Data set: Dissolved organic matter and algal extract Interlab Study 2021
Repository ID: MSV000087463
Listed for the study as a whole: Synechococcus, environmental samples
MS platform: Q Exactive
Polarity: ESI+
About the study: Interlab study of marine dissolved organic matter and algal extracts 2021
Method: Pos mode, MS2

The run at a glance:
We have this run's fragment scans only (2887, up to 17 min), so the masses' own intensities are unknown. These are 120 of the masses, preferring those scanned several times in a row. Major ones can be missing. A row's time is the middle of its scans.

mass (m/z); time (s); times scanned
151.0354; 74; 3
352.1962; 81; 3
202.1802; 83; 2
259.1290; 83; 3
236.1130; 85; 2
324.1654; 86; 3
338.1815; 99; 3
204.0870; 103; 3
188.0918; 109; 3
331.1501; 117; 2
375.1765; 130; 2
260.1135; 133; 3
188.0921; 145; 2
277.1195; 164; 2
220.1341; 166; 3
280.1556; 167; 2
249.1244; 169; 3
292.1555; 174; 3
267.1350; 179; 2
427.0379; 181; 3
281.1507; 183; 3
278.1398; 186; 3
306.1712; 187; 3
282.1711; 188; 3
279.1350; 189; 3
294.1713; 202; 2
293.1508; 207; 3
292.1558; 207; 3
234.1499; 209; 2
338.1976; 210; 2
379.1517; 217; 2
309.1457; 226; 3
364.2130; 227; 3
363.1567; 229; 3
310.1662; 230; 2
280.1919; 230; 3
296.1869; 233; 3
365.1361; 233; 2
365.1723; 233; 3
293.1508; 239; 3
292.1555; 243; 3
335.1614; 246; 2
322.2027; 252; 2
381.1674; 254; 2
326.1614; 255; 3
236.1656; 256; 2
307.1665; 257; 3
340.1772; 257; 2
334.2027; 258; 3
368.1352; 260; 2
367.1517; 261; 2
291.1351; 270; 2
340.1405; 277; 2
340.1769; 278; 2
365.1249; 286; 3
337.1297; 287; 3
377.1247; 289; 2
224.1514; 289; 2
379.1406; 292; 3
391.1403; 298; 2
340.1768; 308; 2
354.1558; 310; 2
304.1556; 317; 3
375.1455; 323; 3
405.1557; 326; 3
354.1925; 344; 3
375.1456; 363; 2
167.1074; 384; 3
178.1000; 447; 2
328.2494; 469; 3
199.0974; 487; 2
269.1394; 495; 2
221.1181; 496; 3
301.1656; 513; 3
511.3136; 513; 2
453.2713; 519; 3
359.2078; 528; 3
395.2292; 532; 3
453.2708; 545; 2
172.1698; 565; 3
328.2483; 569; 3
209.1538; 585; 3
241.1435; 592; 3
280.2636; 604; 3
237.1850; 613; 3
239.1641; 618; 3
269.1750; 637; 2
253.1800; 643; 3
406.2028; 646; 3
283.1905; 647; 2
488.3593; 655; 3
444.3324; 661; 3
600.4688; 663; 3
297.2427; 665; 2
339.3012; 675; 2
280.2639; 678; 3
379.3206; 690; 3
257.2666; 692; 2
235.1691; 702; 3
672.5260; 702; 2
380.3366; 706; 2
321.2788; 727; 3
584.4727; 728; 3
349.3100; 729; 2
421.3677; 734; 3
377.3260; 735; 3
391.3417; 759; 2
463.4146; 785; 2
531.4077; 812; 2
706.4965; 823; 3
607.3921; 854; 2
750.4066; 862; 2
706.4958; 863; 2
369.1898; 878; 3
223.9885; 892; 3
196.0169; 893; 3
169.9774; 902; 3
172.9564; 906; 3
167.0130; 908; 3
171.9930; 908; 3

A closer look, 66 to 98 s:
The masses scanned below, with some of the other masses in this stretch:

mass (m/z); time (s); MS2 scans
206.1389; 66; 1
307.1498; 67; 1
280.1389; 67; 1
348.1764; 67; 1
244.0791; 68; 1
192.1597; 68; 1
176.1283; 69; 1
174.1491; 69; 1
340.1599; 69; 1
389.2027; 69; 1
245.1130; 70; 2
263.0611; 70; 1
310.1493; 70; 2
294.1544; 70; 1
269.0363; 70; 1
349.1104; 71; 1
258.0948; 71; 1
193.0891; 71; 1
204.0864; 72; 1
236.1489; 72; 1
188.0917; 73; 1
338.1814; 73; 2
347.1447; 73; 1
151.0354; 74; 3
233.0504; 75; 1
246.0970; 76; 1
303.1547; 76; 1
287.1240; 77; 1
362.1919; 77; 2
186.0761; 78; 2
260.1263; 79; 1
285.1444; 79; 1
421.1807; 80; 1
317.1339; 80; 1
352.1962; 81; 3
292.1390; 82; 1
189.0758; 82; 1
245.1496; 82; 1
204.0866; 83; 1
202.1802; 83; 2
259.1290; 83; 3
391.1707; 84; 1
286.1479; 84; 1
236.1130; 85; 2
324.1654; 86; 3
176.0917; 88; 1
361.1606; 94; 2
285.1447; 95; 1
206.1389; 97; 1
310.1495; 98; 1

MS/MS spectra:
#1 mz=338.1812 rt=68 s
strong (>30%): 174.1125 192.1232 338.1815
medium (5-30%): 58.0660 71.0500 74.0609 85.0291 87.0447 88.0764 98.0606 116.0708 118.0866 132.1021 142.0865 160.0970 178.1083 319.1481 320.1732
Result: Composition C14H28NO8+; not identified further.
Peaks:
  m/z 58.0660 C3H8N+
  m/z 71.0500 C4H7O+
  m/z 74.0609 C3H8NO+
  m/z 85.0291 C4H5O2+
  m/z 87.0447 C4H7O2+
  m/z 88.0764 C4H10NO+
  m/z 98.0606 C5H8NO+
  m/z 116.0708 C5H10NO2+
  m/z 118.0866 C5H12NO2+
  m/z 132.1021 C6H14NO2+
  m/z 142.0865 C7H12NO2+
  m/z 160.0970 C7H14NO3+
  m/z 174.1125 C8H16NO3+
  m/z 178.1083 C7H16NO4+
  m/z 192.1232 C8H18NO4+
  m/z 320.1732 C14H26NO7+
  m/z 338.1815 precursor

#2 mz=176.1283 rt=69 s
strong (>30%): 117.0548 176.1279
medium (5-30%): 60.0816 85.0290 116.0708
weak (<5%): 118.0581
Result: Level 3: related to the [M]+ ion of Carnitine, C[N+](C)(C)CC(O)CC(=O)O, with +CH2 (+14.0157 Da). Ion formula C8H18NO3+. The scaffold is a hypothesis.
Peaks:
  m/z 60.0816 C3H10N+
  m/z 85.0290 C4H5O2+
  m/z 116.0708 C5H10NO2+
  m/z 117.0548 C5H9O3+
  m/z 176.1279 precursor

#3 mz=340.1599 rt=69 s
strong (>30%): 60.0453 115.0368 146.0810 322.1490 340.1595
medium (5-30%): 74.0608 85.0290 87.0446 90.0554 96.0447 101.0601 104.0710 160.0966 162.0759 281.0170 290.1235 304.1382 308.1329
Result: Likely formula C13H25NO9 ([M+H]+, ion C13H26NO9+).
Ranked candidates for C13H25NO9 [M+H]+:
  Camiglibose, COC1OC(CN2CC(O)C(O)C(O)C2CO)C(O)C(O)C1O (0.20)
  OCC1NC(CC2OC(CO)C(O)C(O)C2O)C(O)C(O)C1O (0.03)
  none of these (0.77)
Peaks:
  m/z 60.0453 C2H6NO+
  m/z 74.0608 C3H8NO+
  m/z 85.0290 C4H5O2+
  m/z 87.0446 C4H7O2+
  m/z 90.0554 C3H8NO2+
  m/z 96.0447 C5H6NO+
  m/z 101.0601 C5H9O2+
  m/z 104.0710 C4H10NO2+
  m/z 146.0810 C6H12NO3+
  m/z 160.0966 C7H14NO3+
  m/z 162.0759 C6H12NO4+
  m/z 290.1235 C12H20NO7+
  m/z 304.1382 C13H22NO7+
  m/z 308.1329 C12H22NO8+
  m/z 322.1490 C13H24NO8+
  m/z 340.1595 precursor

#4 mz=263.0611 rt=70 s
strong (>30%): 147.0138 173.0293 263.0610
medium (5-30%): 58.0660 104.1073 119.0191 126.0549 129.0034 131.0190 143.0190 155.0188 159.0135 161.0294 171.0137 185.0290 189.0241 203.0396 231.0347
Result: Neutral losses: CH4O to 231.0347, C2H4O2 to 203.0396, C5H8O4 to 131.0190. Low-mass fragments fit 58.0660 C3H8N+.

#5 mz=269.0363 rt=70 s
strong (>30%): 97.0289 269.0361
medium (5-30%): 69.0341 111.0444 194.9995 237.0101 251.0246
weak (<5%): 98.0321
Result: Neutral losses: CH4O to 237.0101. Tentative formulas, best first: C9H9N4O4S+, score 0.15.

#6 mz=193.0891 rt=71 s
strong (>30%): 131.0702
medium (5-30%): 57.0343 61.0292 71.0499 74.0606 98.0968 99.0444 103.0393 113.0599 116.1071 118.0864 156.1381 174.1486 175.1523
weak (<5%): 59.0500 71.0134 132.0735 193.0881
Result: Likely formula C8H17O3S ([M]+, ion C8H17O3S+).
Peaks:
  m/z 57.0343 C3H5O+
  m/z 59.0500 C3H7O+
  m/z 61.0292 C2H5O2+
  m/z 71.0134 C3H3O2+
  m/z 71.0499 C4H7O+
  m/z 99.0444 C5H7O2+
  m/z 103.0393 C4H7O3+
  m/z 113.0599 C6H9O2+
  m/z 131.0702 C6H11O3+
  m/z 193.0881 precursor

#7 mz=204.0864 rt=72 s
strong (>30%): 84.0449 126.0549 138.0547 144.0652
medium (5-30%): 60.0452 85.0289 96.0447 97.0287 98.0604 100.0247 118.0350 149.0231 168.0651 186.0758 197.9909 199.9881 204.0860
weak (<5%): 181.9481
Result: Composition C8H14NO5+; not identified further. Likely class: Organooxygen compounds.
Peaks:
  m/z 60.0452 C2H6NO+
  m/z 84.0449 C4H6NO+
  m/z 85.0289 C4H5O2+
  m/z 96.0447 C5H6NO+
  m/z 97.0287 C5H5O2+
  m/z 98.0604 C5H8NO+
  m/z 126.0549 C6H8NO2+
  m/z 138.0547 C7H8NO2+
  m/z 144.0652 C6H10NO3+
  m/z 168.0651 C8H10NO3+
  m/z 186.0758 C8H12NO4+
  m/z 204.0860 precursor

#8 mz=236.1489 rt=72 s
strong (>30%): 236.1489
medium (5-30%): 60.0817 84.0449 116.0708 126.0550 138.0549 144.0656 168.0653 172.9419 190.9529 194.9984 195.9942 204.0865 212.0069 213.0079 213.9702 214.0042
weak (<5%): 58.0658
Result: Low-mass fragments fit 116.0708 C5H10NO2+, 60.0817 C3H10N+, 58.0658 C3H8N+.

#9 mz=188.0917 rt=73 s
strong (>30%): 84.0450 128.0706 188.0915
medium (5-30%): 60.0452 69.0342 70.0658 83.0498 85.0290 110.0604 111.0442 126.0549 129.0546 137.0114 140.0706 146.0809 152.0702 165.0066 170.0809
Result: Likely formula C8H13NO4 ([M+H]+, ion C8H14NO4+).
Peaks:
  m/z 60.0452 C2H6NO+
  m/z 69.0342 C4H5O+
  m/z 70.0658 C4H8N+
  m/z 83.0498 C5H7O+
  m/z 84.0450 C4H6NO+
  m/z 85.0290 C4H5O2+
  m/z 110.0604 C6H8NO+
  m/z 111.0442 C6H7O2+
  m/z 126.0549 C6H8NO2+
  m/z 128.0706 C6H10NO2+
  m/z 129.0546 C6H9O3+
  m/z 140.0706 C7H10NO2+
  m/z 146.0809 C6H12NO3+
  m/z 152.0702 C8H10NO2+
  m/z 170.0809 C8H12NO3+
  m/z 188.0915 precursor

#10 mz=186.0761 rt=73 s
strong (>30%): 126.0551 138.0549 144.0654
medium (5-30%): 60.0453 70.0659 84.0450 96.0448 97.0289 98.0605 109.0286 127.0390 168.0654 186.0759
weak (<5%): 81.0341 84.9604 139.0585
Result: Composition C8H12NO4+; not identified further. Likely class: Organooxygen compounds.
Peaks:
  m/z 60.0453 C2H6NO+
  m/z 70.0659 C4H8N+
  m/z 81.0341 C5H5O+
  m/z 84.0450 C4H6NO+
  m/z 96.0448 C5H6NO+
  m/z 97.0289 C5H5O2+
  m/z 98.0605 C5H8NO+
  m/z 109.0286 C6H5O2+
  m/z 126.0551 C6H8NO2+
  m/z 127.0390 C6H7O3+
  m/z 138.0549 C7H8NO2+
  m/z 144.0654 C6H10NO3+
  m/z 168.0654 C8H10NO3+
  m/z 186.0759 precursor

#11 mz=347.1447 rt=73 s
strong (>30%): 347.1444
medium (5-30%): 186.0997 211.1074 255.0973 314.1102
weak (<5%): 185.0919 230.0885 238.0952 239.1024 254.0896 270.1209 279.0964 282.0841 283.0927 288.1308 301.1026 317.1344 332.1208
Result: Likely formula C14H22N2O8 ([M+H]+, ion C14H23N2O8+). Likely class: Carboxylic acids and derivatives.
Peaks:
  m/z 185.0919 C8H13N2O3+
  m/z 211.1074 C10H15N2O3+
  m/z 230.0885 C6H16NO8+
  m/z 239.1024 C11H15N2O4+
  m/z 254.0896 C8H16NO8+
  m/z 255.0973 C11H15N2O5+
  m/z 270.1209 C9H20NO8+
  m/z 283.0927 C12H15N2O6+
  m/z 301.1026 C12H17N2O7+
  m/z 317.1344 C13H21N2O7+
  m/z 347.1444 precursor

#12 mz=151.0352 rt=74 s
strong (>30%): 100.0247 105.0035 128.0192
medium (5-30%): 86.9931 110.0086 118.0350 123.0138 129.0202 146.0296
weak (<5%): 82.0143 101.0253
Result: Reads as magnesium adduct ion (MgC5H7N2O2+).

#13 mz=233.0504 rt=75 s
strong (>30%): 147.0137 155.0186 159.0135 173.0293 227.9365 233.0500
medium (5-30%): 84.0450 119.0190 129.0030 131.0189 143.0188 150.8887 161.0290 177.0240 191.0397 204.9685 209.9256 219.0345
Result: Neutral losses: C2H2O to 191.0397, C2H4O2 to 173.0293.

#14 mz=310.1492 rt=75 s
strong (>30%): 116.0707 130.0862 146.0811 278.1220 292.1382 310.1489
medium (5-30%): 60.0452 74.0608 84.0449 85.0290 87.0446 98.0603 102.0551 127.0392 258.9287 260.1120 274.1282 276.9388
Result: Likely formula C12H23NO8 ([M+H]+, ion C12H24NO8+). Likely class: Organooxygen compounds.
Peaks:
  m/z 60.0452 C2H6NO+
  m/z 74.0608 C3H8NO+
  m/z 84.0449 C4H6NO+
  m/z 85.0290 C4H5O2+
  m/z 87.0446 C4H7O2+
  m/z 98.0603 C5H8NO+
  m/z 102.0551 C4H8NO2+
  m/z 116.0707 C5H10NO2+
  m/z 127.0392 C6H7O3+
  m/z 130.0862 C6H12NO2+
  m/z 146.0811 C6H12NO3+
  m/z 260.1120 C11H18NO6+
  m/z 274.1282 C12H20NO6+
  m/z 278.1220 C11H20NO7+
  m/z 292.1382 C12H22NO7+
  m/z 310.1489 precursor

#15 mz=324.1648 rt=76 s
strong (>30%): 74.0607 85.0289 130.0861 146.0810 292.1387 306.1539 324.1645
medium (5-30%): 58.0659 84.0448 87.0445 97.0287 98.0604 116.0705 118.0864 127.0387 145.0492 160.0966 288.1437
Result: Likely formula C13H25NO8 ([M+H]+, ion C13H26NO8+). Likely class: Organooxygen compounds.
Peaks:
  m/z 58.0659 C3H8N+
  m/z 74.0607 C3H8NO+
  m/z 84.0448 C4H6NO+
  m/z 85.0289 C4H5O2+
  m/z 87.0445 C4H7O2+
  m/z 97.0287 C5H5O2+
  m/z 98.0604 C5H8NO+
  m/z 116.0705 C5H10NO2+
  m/z 118.0864 C5H12NO2+
  m/z 127.0387 C6H7O3+
  m/z 130.0861 C6H12NO2+
  m/z 145.0492 C6H9O4+
  m/z 146.0810 C6H12NO3+
  m/z 160.0966 C7H14NO3+
  m/z 288.1437 C13H22NO6+
  m/z 292.1387 C12H22NO7+
  m/z 306.1539 C13H24NO7+
  m/z 324.1645 precursor

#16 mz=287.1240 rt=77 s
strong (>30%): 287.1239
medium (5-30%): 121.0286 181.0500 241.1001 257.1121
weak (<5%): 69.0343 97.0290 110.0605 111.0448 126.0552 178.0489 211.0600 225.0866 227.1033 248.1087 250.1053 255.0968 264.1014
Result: Neutral losses: CH2O to 257.1121, CH4O to 255.0968, C2H4O2 to 227.1033. Tentative formulas, best first: C12H19N2O6+, score 0.42.

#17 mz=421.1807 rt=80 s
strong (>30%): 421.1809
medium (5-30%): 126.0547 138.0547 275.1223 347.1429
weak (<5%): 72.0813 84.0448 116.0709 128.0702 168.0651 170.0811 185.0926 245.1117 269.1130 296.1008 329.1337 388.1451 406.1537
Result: Best ion formula, uncertain: C17H29N2O10+.
Peaks:
  m/z 72.0813 C4H10N+
  m/z 84.0448 C4H6NO+
  m/z 116.0709 C5H10NO2+
  m/z 126.0547 C6H8NO2+
  m/z 128.0702 C6H10NO2+
  m/z 138.0547 C7H8NO2+
  m/z 168.0651 C8H10NO3+
  m/z 170.0811 C8H12NO3+
  m/z 185.0926 C8H13N2O3+
  m/z 245.1117 C10H17N2O5+
  m/z 269.1130 C12H17N2O5+
  m/z 275.1223 C11H19N2O6+
  m/z 296.1008 C10H18NO9+
  m/z 329.1337 C14H21N2O7+
  m/z 347.1429 C14H23N2O8+
  m/z 421.1809 precursor

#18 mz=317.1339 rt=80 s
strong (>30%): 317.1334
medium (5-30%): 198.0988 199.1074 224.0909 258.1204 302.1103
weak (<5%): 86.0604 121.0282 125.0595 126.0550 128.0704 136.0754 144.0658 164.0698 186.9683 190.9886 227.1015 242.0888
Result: Best ion formula, uncertain: C13H21N2O7+. This scan alone may not settle the call.
Peaks:
  m/z 86.0604 C4H8NO+
  m/z 121.0282 C7H5O2+
  m/z 125.0595 C7H9O2+
  m/z 126.0550 C6H8NO2+
  m/z 128.0704 C6H10NO2+
  m/z 136.0754 C8H10NO+
  m/z 144.0658 C6H10NO3+
  m/z 164.0698 C9H10NO2+
  m/z 198.0988 C6H16NO6+
  m/z 199.1074 C9H15N2O3+
  m/z 224.0909 C11H14NO4+
  m/z 317.1334 precursor

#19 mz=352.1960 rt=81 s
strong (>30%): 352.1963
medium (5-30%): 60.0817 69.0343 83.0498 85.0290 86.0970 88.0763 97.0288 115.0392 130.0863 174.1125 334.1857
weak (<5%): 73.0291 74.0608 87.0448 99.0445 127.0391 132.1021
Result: Composition C15H30NO8+; not identified further.
Peaks:
  m/z 60.0817 C3H10N+
  m/z 69.0343 C4H5O+
  m/z 73.0291 C3H5O2+
  m/z 74.0608 C3H8NO+
  m/z 83.0498 C5H7O+
  m/z 85.0290 C4H5O2+
  m/z 86.0970 C5H12N+
  m/z 87.0448 C4H7O2+
  m/z 88.0763 C4H10NO+
  m/z 97.0288 C5H5O2+
  m/z 99.0445 C5H7O2+
  m/z 115.0392 C5H7O3+
  m/z 127.0391 C6H7O3+
  m/z 130.0863 C6H12NO2+
  m/z 132.1021 C6H14NO2+
  m/z 174.1125 C8H16NO3+
  m/z 334.1857 C15H28NO7+
  m/z 352.1963 precursor

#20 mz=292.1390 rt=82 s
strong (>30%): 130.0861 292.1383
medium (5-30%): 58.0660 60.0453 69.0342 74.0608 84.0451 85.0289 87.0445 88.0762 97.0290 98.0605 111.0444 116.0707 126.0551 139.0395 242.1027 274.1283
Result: Composition C12H22NO7+; not identified further.
Peaks:
  m/z 58.0660 C3H8N+
  m/z 60.0453 C2H6NO+
  m/z 69.0342 C4H5O+
  m/z 74.0608 C3H8NO+
  m/z 84.0451 C4H6NO+
  m/z 85.0289 C4H5O2+
  m/z 87.0445 C4H7O2+
  m/z 88.0762 C4H10NO+
  m/z 97.0290 C5H5O2+
  m/z 98.0605 C5H8NO+
  m/z 111.0444 C6H7O2+
  m/z 116.0707 C5H10NO2+
  m/z 126.0551 C6H8NO2+
  m/z 130.0861 C6H12NO2+
  m/z 139.0395 C7H7O3+
  m/z 242.1027 C11H16NO5+
  m/z 274.1283 C12H20NO6+
  m/z 292.1383 precursor

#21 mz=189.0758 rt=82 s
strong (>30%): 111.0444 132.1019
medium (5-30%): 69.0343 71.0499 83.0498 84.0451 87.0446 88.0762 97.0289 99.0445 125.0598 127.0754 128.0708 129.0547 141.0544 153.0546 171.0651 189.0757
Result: Composition C8H13O5+; not identified further.
Peaks:
  m/z 69.0343 C4H5O+
  m/z 71.0499 C4H7O+
  m/z 83.0498 C5H7O+
  m/z 87.0446 C4H7O2+
  m/z 97.0289 C5H5O2+
  m/z 99.0445 C5H7O2+
  m/z 111.0444 C6H7O2+
  m/z 125.0598 C7H9O2+
  m/z 127.0754 C7H11O2+
  m/z 129.0547 C6H9O3+
  m/z 141.0544 C7H9O3+
  m/z 153.0546 C8H9O3+
  m/z 171.0651 C8H11O4+
  m/z 189.0757 precursor

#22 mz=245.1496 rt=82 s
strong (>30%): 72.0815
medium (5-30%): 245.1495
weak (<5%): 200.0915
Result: Composition C11H21N2O4+; not identified further.
Peaks:
  m/z 72.0815 C4H10N+
  m/z 200.0915 C9H14NO4+
  m/z 245.1495 precursor

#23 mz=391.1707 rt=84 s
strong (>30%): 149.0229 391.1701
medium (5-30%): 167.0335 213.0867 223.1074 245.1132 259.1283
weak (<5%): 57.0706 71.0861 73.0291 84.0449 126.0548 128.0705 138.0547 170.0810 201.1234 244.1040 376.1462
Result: Likely formula C16H26N2O9 ([M+H]+, ion C16H27N2O9+).
Peaks:
  m/z 57.0706 C4H9+
  m/z 71.0861 C5H11+
  m/z 73.0291 C3H5O2+
  m/z 84.0449 C4H6NO+
  m/z 126.0548 C6H8NO2+
  m/z 128.0705 C6H10NO2+
  m/z 138.0547 C7H8NO2+
  m/z 149.0229 C8H5O3+
  m/z 167.0335 C8H7O4+
  m/z 170.0810 C8H12NO3+
  m/z 201.1234 C9H17N2O3+
  m/z 213.0867 C9H13N2O4+
  m/z 223.1074 C11H15N2O3+
  m/z 244.1040 C7H18NO8+
  m/z 245.1132 C10H17N2O5+
  m/z 259.1283 C11H19N2O5+
  m/z 391.1701 precursor

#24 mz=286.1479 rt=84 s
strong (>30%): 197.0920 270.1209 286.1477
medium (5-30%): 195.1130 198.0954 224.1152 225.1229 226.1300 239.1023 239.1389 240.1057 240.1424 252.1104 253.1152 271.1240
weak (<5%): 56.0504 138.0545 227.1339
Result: Best ion formula, uncertain: C13H21N2O5+. The selected precursor is its M+1 isotope peak.

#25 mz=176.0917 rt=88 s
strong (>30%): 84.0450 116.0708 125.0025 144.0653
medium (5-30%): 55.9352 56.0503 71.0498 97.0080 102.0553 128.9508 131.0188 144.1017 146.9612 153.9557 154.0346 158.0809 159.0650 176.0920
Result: Likely formula C7H13NO4 ([M+H]+, ion C7H14NO4+).
Peaks:
  m/z 56.0503 C3H6N+
  m/z 71.0498 C4H7O+
  m/z 84.0450 C4H6NO+
  m/z 102.0553 C4H8NO2+
  m/z 116.0708 C5H10NO2+
  m/z 144.0653 C6H10NO3+
  m/z 158.0809 C7H12NO3+
  m/z 159.0650 C7H11O4+
  m/z 176.0920 precursor

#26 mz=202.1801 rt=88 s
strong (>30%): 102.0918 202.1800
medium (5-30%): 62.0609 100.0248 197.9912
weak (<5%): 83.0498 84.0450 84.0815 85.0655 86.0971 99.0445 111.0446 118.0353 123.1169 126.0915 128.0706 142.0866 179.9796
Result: [M+H]+ of C11H23NO2; best candidate, uncertain: 4-Hydroxy-1-(2-hydroxyethyl)-2,2,6,6-tetramethylpiperidine, CC1(C)CC(O)CC(C)(C)N1CCO.
Ranked candidates for C11H23NO2 [M+H]+:
  4-Hydroxy-1-(2-hydroxyethyl)-2,2,6,6-tetramethylpiperidine, CC1(C)CC(O)CC(C)(C)N1CCO (0.63)
  none of these (0.37)
Peaks:
  m/z 62.0609 C2H8NO+
  m/z 83.0498 C5H7O+
  m/z 84.0450 C4H6NO+
  m/z 84.0815 C5H10N+
  m/z 85.0655 C5H9O+
  m/z 86.0971 C5H12N+
  m/z 99.0445 C5H7O2+
  m/z 102.0918 C5H12NO+
  m/z 123.1169 C9H15+
  m/z 202.1800 precursor

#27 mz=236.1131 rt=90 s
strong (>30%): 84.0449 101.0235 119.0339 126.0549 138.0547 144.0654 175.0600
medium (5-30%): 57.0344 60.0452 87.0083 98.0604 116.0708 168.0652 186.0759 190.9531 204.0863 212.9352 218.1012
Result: [M+H]+ of C9H17NO6; a weak lead is Methyl 2-acetamido-2-deoxy-glucopyranoside, COC1OC(CO)C(O)C(O)C1NC(C)=O or something close to it. Likely class: Organooxygen compounds.
Peaks:
  m/z 57.0344 C3H5O+
  m/z 60.0452 C2H6NO+
  m/z 84.0449 C4H6NO+
  m/z 87.0083 C3H3O3+
  m/z 98.0604 C5H8NO+
  m/z 101.0235 C4H5O3+
  m/z 116.0708 C5H10NO2+
  m/z 119.0339 C4H7O4+
  m/z 126.0549 C6H8NO2+
  m/z 138.0547 C7H8NO2+
  m/z 144.0654 C6H10NO3+
  m/z 168.0652 C8H10NO3+
  m/z 175.0600 C7H11O5+
  m/z 186.0759 C8H12NO4+
  m/z 204.0863 C8H14NO5+
  m/z 218.1012 C9H16NO5+

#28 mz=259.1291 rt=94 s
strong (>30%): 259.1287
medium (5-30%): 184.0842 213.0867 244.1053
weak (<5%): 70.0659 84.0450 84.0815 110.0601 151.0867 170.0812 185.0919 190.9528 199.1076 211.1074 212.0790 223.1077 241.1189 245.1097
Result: Likely formula C11H18N2O5 ([M+H]+, ion C11H19N2O5+).
Ranked candidates for C11H18N2O5 [M+H]+:
  aplysiapalythine C, CN=C1CC(O)(CO)CC(NCC(=O)O)=C1OC (0.29)
  COC1=C(NC=C(O)CO)CC(O)(CO)CC1=N (in silico) (0.06)
  none of these (0.65)
Peaks:
  m/z 70.0659 C4H8N+
  m/z 84.0450 C4H6NO+
  m/z 84.0815 C5H10N+
  m/z 110.0601 C6H8NO+
  m/z 151.0867 C8H11N2O+
  m/z 170.0812 C8H12NO3+
  m/z 185.0919 C8H13N2O3+
  m/z 199.1076 C9H15N2O3+
  m/z 211.1074 C10H15N2O3+
  m/z 213.0867 C9H13N2O4+
  m/z 223.1077 C11H15N2O3+
  m/z 241.1189 C11H17N2O4+
  m/z 259.1287 precursor

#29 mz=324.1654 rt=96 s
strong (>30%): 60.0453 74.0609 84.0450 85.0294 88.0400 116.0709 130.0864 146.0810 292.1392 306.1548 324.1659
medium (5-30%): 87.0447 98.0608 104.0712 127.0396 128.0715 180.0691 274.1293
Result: Likely formula C13H25NO8 ([M+H]+, ion C13H26NO8+). Likely class: Organooxygen compounds.
Peaks:
  m/z 60.0453 C2H6NO+
  m/z 74.0609 C3H8NO+
  m/z 84.0450 C4H6NO+
  m/z 85.0294 C4H5O2+
  m/z 87.0447 C4H7O2+
  m/z 88.0400 C3H6NO2+
  m/z 98.0608 C5H8NO+
  m/z 104.0712 C4H10NO2+
  m/z 116.0709 C5H10NO2+
  m/z 127.0396 C6H7O3+
  m/z 128.0715 C6H10NO2+
  m/z 130.0864 C6H12NO2+
  m/z 146.0810 C6H12NO3+
  m/z 274.1293 C12H20NO6+
  m/z 292.1392 C12H22NO7+
  m/z 306.1548 C13H24NO7+
  m/z 324.1659 precursor

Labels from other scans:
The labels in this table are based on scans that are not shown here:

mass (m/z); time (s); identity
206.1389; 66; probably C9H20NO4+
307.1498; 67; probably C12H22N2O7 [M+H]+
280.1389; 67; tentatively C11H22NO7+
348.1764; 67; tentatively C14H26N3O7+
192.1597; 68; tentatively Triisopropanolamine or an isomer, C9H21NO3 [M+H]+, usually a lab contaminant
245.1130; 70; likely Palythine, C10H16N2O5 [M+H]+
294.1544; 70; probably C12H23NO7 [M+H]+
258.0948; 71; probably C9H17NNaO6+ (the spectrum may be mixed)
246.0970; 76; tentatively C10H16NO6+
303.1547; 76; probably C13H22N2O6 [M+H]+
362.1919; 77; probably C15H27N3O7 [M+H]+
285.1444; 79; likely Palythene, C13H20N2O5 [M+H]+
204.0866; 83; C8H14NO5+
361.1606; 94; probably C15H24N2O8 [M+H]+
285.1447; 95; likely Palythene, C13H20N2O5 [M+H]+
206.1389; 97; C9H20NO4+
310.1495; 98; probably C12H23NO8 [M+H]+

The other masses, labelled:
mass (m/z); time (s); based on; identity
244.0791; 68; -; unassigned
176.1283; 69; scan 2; C8H18NO3+
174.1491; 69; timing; probably [M+H-H2O]+ of the molecule that gives 192.1597 (tentatively Triisopropanolamine or an isomer), usually a lab contaminant
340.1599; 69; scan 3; probably C13H25NO9 [M+H]+
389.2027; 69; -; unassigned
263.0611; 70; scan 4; unassigned
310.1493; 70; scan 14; probably C12H23NO8 [M+H]+
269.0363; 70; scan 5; unassigned
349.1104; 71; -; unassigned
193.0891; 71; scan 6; probably C8H17O3S [M]+
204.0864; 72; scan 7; C8H14NO5+
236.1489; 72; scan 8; unassigned
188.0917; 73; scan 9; probably C8H13NO4 [M+H]+
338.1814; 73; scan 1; C14H28NO8+
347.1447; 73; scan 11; probably C14H22N2O8 [M+H]+
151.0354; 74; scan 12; probably a magnesium adduct ion
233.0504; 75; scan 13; unassigned
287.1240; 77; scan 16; unassigned
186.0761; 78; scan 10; C8H12NO4+
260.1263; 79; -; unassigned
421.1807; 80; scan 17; tentatively C17H29N2O10+
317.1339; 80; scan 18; tentatively C13H21N2O7+
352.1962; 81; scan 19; C15H30NO8+
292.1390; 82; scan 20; C12H22NO7+
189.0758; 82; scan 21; C8H13O5+
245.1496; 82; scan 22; C11H21N2O4+
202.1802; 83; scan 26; tentatively 4-Hydroxy-1-(2-hydroxyethyl)-2,2,6,6-tetramethylpiperidine, C11H23NO2 [M+H]+, usually a lab contaminant
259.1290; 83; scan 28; probably C11H18N2O5 [M+H]+
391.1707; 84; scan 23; probably C16H26N2O9 [M+H]+
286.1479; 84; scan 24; perhaps an isotope peak of C13H21N2O5+
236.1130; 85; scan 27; tentatively Methyl 2-acetamido-2-deoxy-glucopyranoside or an isomer, C9H17NO6 [M+H]+
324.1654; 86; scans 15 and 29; probably C13H25NO8 [M+H]+
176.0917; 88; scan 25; probably C7H13NO4 [M+H]+

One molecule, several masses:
- At 68 s, 2 masses probably come from one molecule, tentatively Triisopropanolamine or an isomer (C9H21NO3), usually a lab contaminant: 192.1597 [M+H]+ and 174.1491 [M+H-H2O]+.